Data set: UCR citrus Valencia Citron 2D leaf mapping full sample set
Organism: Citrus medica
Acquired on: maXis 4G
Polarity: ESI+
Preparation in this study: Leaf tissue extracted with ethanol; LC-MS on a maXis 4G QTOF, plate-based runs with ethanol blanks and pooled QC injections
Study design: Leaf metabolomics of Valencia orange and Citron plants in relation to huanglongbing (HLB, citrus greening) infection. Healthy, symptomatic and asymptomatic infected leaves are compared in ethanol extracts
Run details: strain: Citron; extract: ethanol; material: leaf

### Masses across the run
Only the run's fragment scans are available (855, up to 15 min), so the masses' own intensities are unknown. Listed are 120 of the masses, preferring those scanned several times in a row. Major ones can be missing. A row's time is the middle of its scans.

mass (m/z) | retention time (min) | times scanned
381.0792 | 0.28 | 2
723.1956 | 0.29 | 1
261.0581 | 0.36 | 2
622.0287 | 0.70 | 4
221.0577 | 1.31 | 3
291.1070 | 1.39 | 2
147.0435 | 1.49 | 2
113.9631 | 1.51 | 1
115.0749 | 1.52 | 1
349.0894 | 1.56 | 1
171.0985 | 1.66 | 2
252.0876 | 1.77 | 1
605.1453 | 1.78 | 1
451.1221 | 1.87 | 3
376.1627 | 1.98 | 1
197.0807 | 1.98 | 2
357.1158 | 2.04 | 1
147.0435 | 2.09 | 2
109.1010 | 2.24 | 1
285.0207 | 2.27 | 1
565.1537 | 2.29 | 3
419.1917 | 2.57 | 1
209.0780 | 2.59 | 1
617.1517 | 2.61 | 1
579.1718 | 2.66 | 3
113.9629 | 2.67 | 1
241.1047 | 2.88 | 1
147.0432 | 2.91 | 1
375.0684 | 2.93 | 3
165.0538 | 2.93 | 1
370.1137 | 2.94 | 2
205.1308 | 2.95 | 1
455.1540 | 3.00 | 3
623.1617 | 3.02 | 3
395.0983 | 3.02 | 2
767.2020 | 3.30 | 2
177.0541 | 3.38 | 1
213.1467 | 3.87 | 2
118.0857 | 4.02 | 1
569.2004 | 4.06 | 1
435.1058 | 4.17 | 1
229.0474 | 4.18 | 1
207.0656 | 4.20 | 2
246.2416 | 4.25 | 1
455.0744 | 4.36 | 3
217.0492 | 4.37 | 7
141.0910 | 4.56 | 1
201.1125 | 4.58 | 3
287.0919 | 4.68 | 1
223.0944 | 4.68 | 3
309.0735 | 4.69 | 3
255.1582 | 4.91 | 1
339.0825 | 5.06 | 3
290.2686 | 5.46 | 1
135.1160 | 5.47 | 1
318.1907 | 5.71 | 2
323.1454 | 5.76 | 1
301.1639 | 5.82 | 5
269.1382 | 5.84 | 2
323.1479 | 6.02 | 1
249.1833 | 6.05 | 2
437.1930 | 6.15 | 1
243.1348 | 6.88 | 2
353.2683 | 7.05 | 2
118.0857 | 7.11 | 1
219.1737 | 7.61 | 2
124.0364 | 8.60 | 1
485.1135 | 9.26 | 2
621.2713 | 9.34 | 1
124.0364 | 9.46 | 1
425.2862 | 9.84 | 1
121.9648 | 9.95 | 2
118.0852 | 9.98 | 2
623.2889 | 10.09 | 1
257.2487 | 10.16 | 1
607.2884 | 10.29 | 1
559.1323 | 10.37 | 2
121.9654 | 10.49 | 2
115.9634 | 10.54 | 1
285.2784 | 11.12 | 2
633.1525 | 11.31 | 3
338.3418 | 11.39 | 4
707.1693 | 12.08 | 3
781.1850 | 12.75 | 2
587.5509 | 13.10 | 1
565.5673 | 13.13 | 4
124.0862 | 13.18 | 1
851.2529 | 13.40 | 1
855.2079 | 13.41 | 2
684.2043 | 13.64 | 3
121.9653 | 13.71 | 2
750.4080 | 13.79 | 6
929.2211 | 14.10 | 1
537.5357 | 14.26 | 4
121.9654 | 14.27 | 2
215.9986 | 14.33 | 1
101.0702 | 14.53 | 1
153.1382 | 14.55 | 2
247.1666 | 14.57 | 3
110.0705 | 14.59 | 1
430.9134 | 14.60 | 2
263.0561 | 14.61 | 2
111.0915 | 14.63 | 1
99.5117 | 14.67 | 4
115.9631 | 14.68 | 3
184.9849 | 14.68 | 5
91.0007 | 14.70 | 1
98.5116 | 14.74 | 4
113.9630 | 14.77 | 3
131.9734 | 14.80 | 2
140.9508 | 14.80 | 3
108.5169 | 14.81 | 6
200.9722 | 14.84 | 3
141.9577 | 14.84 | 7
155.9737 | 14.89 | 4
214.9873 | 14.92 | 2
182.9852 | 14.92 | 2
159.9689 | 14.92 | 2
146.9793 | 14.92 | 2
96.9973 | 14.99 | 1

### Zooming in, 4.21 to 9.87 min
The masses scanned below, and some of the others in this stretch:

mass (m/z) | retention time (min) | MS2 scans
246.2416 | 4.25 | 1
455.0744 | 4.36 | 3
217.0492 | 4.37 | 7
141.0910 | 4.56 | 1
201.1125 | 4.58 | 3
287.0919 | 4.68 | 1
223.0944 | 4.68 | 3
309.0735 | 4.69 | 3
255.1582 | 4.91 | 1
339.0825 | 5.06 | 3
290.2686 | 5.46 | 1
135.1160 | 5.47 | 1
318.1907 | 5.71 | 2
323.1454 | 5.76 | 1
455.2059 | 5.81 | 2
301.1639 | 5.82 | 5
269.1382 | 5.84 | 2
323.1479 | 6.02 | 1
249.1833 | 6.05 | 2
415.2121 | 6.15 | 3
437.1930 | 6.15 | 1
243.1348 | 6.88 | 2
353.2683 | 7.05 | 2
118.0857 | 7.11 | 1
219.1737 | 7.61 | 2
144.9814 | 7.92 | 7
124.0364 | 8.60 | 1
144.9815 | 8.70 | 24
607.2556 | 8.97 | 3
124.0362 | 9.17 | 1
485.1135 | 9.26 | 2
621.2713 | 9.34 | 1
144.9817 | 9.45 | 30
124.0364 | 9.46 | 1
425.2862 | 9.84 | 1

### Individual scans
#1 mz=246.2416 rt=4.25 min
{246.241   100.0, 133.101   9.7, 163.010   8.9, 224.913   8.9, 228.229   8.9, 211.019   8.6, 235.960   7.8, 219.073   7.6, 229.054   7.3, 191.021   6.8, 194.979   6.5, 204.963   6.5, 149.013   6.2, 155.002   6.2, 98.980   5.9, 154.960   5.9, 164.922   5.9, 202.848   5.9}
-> Composition C14H32NO2+; not identified further. This scan alone may not settle the call.

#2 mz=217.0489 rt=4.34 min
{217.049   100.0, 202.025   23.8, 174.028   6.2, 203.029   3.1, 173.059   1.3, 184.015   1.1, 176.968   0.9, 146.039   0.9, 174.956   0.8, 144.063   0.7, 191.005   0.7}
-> Tentatively Isobergaptene, COc1cc2occc2c2oc(=O)ccc12 or a related isomer (C12H8O4, [M+H]+). This scan alone may not settle the call. Confidence 0.62.
Assigned peaks: m/z 173.059 C11H9O2+ (CO2 lost); m/z 217.049 precursor

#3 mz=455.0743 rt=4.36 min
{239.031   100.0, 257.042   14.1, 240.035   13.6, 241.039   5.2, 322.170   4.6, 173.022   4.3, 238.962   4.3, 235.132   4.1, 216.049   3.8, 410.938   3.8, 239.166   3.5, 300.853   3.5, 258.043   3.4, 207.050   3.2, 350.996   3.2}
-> Comes out with scan 2, and the two masses fit one molecule, C12H8O4, as [M+H]+ there and [2M+Na]+ here. So this ion is probably C24H16NaO8+.
Assigned peaks: m/z 239.031 C12H8NaO4+

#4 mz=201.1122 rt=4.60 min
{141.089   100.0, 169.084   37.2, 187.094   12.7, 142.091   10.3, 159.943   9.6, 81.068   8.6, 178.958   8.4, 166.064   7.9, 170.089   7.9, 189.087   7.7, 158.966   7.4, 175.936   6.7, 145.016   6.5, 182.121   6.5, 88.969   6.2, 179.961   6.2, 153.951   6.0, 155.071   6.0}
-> Likely formula C10H16O4 ([M+H]+, ion C10H17O4+). Much of the strong signal is not assigned to this ion.

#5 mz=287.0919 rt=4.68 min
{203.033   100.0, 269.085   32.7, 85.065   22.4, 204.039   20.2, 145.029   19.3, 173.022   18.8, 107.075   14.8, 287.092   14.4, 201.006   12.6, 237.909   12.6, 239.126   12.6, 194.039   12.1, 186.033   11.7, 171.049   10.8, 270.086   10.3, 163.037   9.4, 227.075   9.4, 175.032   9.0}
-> Likely formula C16H14O5 ([M+H]+, ion C16H15O5+).

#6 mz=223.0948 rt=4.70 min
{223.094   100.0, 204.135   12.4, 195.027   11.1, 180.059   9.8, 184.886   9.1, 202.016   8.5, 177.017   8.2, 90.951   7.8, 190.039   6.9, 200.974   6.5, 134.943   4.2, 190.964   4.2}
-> Ion formula probably C10H16NaO4+. Another ion of the same compound would help confirm this.

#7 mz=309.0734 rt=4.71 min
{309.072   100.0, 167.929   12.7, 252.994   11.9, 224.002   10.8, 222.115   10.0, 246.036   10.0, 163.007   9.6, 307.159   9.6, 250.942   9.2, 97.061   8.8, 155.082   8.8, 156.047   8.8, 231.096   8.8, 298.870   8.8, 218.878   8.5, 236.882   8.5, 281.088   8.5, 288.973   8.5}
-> Comes out with scan 5, and the two masses fit one molecule, C16H14O5, as [M+H]+ there and [M+Na]+ here. That would make the ion C16H14NaO5+.

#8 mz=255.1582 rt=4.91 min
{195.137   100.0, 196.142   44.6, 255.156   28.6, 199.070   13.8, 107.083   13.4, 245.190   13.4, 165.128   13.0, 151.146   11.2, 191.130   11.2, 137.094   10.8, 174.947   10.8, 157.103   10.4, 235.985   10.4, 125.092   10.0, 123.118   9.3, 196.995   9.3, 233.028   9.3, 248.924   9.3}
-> Precursor loses C2H4O2 to 195.137.

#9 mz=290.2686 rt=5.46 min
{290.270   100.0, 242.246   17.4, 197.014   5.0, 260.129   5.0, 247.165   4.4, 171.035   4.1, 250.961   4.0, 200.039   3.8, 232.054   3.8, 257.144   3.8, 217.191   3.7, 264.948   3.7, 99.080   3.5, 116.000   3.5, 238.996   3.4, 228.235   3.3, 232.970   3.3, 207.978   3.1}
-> Ion formula probably C16H36NO3+.

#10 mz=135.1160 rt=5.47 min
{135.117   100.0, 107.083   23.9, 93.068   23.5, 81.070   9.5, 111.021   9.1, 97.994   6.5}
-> Composition C10H15+; not identified further.

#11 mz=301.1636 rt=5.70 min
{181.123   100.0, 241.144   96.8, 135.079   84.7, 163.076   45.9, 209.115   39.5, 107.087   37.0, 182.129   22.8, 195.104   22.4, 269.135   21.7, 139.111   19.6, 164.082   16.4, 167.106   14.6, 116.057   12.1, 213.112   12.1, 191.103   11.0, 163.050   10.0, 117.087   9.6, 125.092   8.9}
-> Likely formula C15H24O6 ([M+H]+, ion C15H25O6+). This scan alone may not settle the call. Confidence 0.91.
Assigned peaks: m/z 139.111 C9H15O+; m/z 167.106 C10H15O2+; m/z 181.123 C11H17O2+; m/z 209.115 C12H17O3+ (C3H8O3 lost); m/z 213.112 C11H17O4+ (C4H8O2 lost); m/z 241.144 C13H21O4+ (C2H4O2 lost)

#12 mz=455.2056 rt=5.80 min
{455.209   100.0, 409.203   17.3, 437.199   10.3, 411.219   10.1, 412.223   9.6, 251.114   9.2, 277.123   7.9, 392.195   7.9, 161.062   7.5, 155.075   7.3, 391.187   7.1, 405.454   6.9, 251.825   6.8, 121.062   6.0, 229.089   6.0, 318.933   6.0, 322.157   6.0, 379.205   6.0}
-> Ion formula probably C26H31O7+.

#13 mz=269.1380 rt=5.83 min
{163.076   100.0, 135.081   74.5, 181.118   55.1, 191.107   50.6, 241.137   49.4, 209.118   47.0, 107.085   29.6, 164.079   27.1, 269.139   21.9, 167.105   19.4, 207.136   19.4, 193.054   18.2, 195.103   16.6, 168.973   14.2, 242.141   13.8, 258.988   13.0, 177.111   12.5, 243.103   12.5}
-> Likely formula C14H20O5 ([M+H]+, ion C14H21O5+). Confidence 0.77.
Assigned peaks: m/z 107.085 C8H11+; m/z 135.081 C9H11O+; m/z 163.076 C10H11O2+; m/z 167.105 C10H15O2+; m/z 177.111 C8H17O4+ (C6H4O lost); m/z 191.107 C12H15O2+ (C2H6O3 lost); m/z 195.103 C11H15O3+ (C3H6O2 lost); m/z 207.136 C13H19O2+ (CH2O3 lost); m/z 209.118 C12H17O3+ (C2H4O2 lost); m/z 269.139 precursor

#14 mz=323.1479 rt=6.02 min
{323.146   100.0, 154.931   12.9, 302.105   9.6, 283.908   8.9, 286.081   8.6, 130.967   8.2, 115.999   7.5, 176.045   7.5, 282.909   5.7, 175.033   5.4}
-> Ion formula probably C15H24NaO6+. Another ion of the same compound would help confirm this.

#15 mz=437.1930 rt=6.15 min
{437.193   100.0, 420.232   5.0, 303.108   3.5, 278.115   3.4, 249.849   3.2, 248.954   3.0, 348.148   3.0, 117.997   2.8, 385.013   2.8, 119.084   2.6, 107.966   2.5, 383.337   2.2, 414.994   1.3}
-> Ion formula probably C24H30NaO6+. Another ion of the same compound would help confirm this.

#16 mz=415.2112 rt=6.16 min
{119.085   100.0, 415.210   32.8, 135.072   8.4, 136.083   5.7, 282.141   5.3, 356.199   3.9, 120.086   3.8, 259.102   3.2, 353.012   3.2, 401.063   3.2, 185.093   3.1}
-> Ion formula probably C24H31O6+. Confidence 0.80.
Assigned peaks: m/z 119.085 C9H11+; m/z 415.210 precursor

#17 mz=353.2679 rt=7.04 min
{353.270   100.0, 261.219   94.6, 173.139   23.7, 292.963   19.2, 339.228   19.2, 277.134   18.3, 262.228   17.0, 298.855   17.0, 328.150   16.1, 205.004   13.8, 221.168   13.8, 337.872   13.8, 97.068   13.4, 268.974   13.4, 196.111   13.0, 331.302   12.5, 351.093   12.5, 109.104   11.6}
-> Ion formula probably C21H37O4+. Much of the strong signal is not assigned to this ion.

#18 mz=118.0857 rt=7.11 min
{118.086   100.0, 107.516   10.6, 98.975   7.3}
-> Ion formula probably C5H12NO2+. This scan alone may not settle the call.

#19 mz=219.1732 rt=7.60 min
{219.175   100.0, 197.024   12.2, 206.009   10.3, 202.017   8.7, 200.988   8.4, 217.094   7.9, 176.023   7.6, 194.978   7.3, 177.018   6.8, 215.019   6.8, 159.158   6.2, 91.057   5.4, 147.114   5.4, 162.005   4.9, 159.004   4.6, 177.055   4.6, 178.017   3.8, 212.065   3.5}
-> Ion formula probably C15H23O+. This scan alone may not settle the call.

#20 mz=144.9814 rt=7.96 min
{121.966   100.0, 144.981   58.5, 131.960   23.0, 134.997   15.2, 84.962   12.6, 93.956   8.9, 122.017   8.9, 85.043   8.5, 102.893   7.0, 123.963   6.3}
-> Reads as inorganic or metal-containing ion. Confidence 0.80.

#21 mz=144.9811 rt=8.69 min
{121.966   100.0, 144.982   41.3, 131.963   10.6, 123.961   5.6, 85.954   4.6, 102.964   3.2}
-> Reads as inorganic or metal-containing ion. Confidence 0.80.

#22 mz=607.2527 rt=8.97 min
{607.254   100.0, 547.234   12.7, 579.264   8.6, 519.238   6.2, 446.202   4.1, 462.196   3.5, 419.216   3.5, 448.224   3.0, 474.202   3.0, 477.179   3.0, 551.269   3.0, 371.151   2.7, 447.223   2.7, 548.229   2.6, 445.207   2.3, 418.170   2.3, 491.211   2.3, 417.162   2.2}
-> Ion formula probably C35H35N4O6+. This scan alone may not settle the call. Confidence 0.79.
Assigned peaks: m/z 417.162 C33H21+; m/z 462.196 C33H24N3+; m/z 519.238 C32H31N4O3+ (C3H4O3 lost); m/z 547.234 C33H31N4O4+ (C2H4O2 lost); m/z 607.254 precursor

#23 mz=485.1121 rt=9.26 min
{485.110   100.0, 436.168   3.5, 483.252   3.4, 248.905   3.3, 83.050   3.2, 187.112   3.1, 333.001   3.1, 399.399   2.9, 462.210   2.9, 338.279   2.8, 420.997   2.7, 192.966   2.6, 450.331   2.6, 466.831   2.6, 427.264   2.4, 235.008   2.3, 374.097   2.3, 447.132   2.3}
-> Ion formula probably C23H21F3N2NaO3S+. Another ion of the same compound would help confirm this.

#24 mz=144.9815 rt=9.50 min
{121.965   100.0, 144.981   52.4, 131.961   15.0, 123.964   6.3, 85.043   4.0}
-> Reads as inorganic or metal-containing ion. Confidence 0.80.

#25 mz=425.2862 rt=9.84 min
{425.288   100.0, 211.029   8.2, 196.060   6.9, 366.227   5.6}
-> Composition C22H42NaO6+; not identified further. Another ion of the same compound would help confirm this.

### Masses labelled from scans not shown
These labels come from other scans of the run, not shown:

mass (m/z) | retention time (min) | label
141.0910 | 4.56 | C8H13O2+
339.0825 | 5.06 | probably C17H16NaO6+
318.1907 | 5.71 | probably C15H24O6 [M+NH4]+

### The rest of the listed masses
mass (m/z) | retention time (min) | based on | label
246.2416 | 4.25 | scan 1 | probably C14H32NO2+
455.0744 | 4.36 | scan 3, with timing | probably [2M+Na]+ of the molecule that gives 217.0492 (tentatively Isobergaptene or an isomer)
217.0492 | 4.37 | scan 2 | tentatively Isobergaptene or an isomer, C12H8O4 [M+H]+
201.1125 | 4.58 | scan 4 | probably C10H16O4 [M+H]+ (the spectrum may be mixed)
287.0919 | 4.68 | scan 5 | probably C16H14O5 [M+H]+
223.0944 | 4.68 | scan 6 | tentatively C10H16NaO4+
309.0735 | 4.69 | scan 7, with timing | probably [M+Na]+ of the molecule that gives 287.0919 (C16H14O5)
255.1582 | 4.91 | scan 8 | unassigned
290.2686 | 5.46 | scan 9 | tentatively C16H36NO3+
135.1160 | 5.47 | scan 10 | probably C10H15+
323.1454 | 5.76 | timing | probably [M+Na]+ of the molecule that gives 301.1639 (C15H24O6)
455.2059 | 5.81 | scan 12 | tentatively C26H31O7+
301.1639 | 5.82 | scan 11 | probably C15H24O6 [M+H]+
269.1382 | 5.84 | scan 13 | probably C14H20O5 [M+H]+
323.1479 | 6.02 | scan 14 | tentatively C15H24NaO6+
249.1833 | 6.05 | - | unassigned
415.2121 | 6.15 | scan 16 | tentatively C24H31O6+
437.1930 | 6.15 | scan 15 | tentatively C24H30NaO6+
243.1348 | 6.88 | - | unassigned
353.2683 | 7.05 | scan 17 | tentatively C21H37O4+ (the spectrum may be mixed)
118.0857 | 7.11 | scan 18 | tentatively C5H12NO2+
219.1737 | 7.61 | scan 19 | tentatively C15H23O+
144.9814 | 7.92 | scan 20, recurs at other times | probably an inorganic or metal-containing ion (perhaps background, or a peak's tail)
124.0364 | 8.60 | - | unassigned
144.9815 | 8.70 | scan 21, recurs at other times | probably an inorganic or metal-containing ion (perhaps background, or a peak's tail)
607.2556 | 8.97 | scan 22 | tentatively C35H35N4O6+
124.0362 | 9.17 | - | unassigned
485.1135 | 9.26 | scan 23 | tentatively C23H21F3N2NaO3S+
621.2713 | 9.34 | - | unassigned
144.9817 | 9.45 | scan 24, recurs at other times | probably an inorganic or metal-containing ion (perhaps background, or a peak's tail)
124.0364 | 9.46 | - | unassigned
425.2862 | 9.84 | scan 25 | probably C22H42NaO6+

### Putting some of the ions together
- At 4.37 min, 2 masses probably come from one molecule, tentatively Isobergaptene or an isomer (C12H8O4): 217.0492 [M+H]+ and 455.0744 [2M+Na]+.
- At 4.68 min, 2 masses probably come from one molecule, C16H14O5: 287.0919 [M+H]+ and 309.0735 [M+Na]+.
- At 5.82 min, 2 masses probably come from one molecule, C15H24O6: 301.1639 [M+H]+ and 323.1454 [M+Na]+.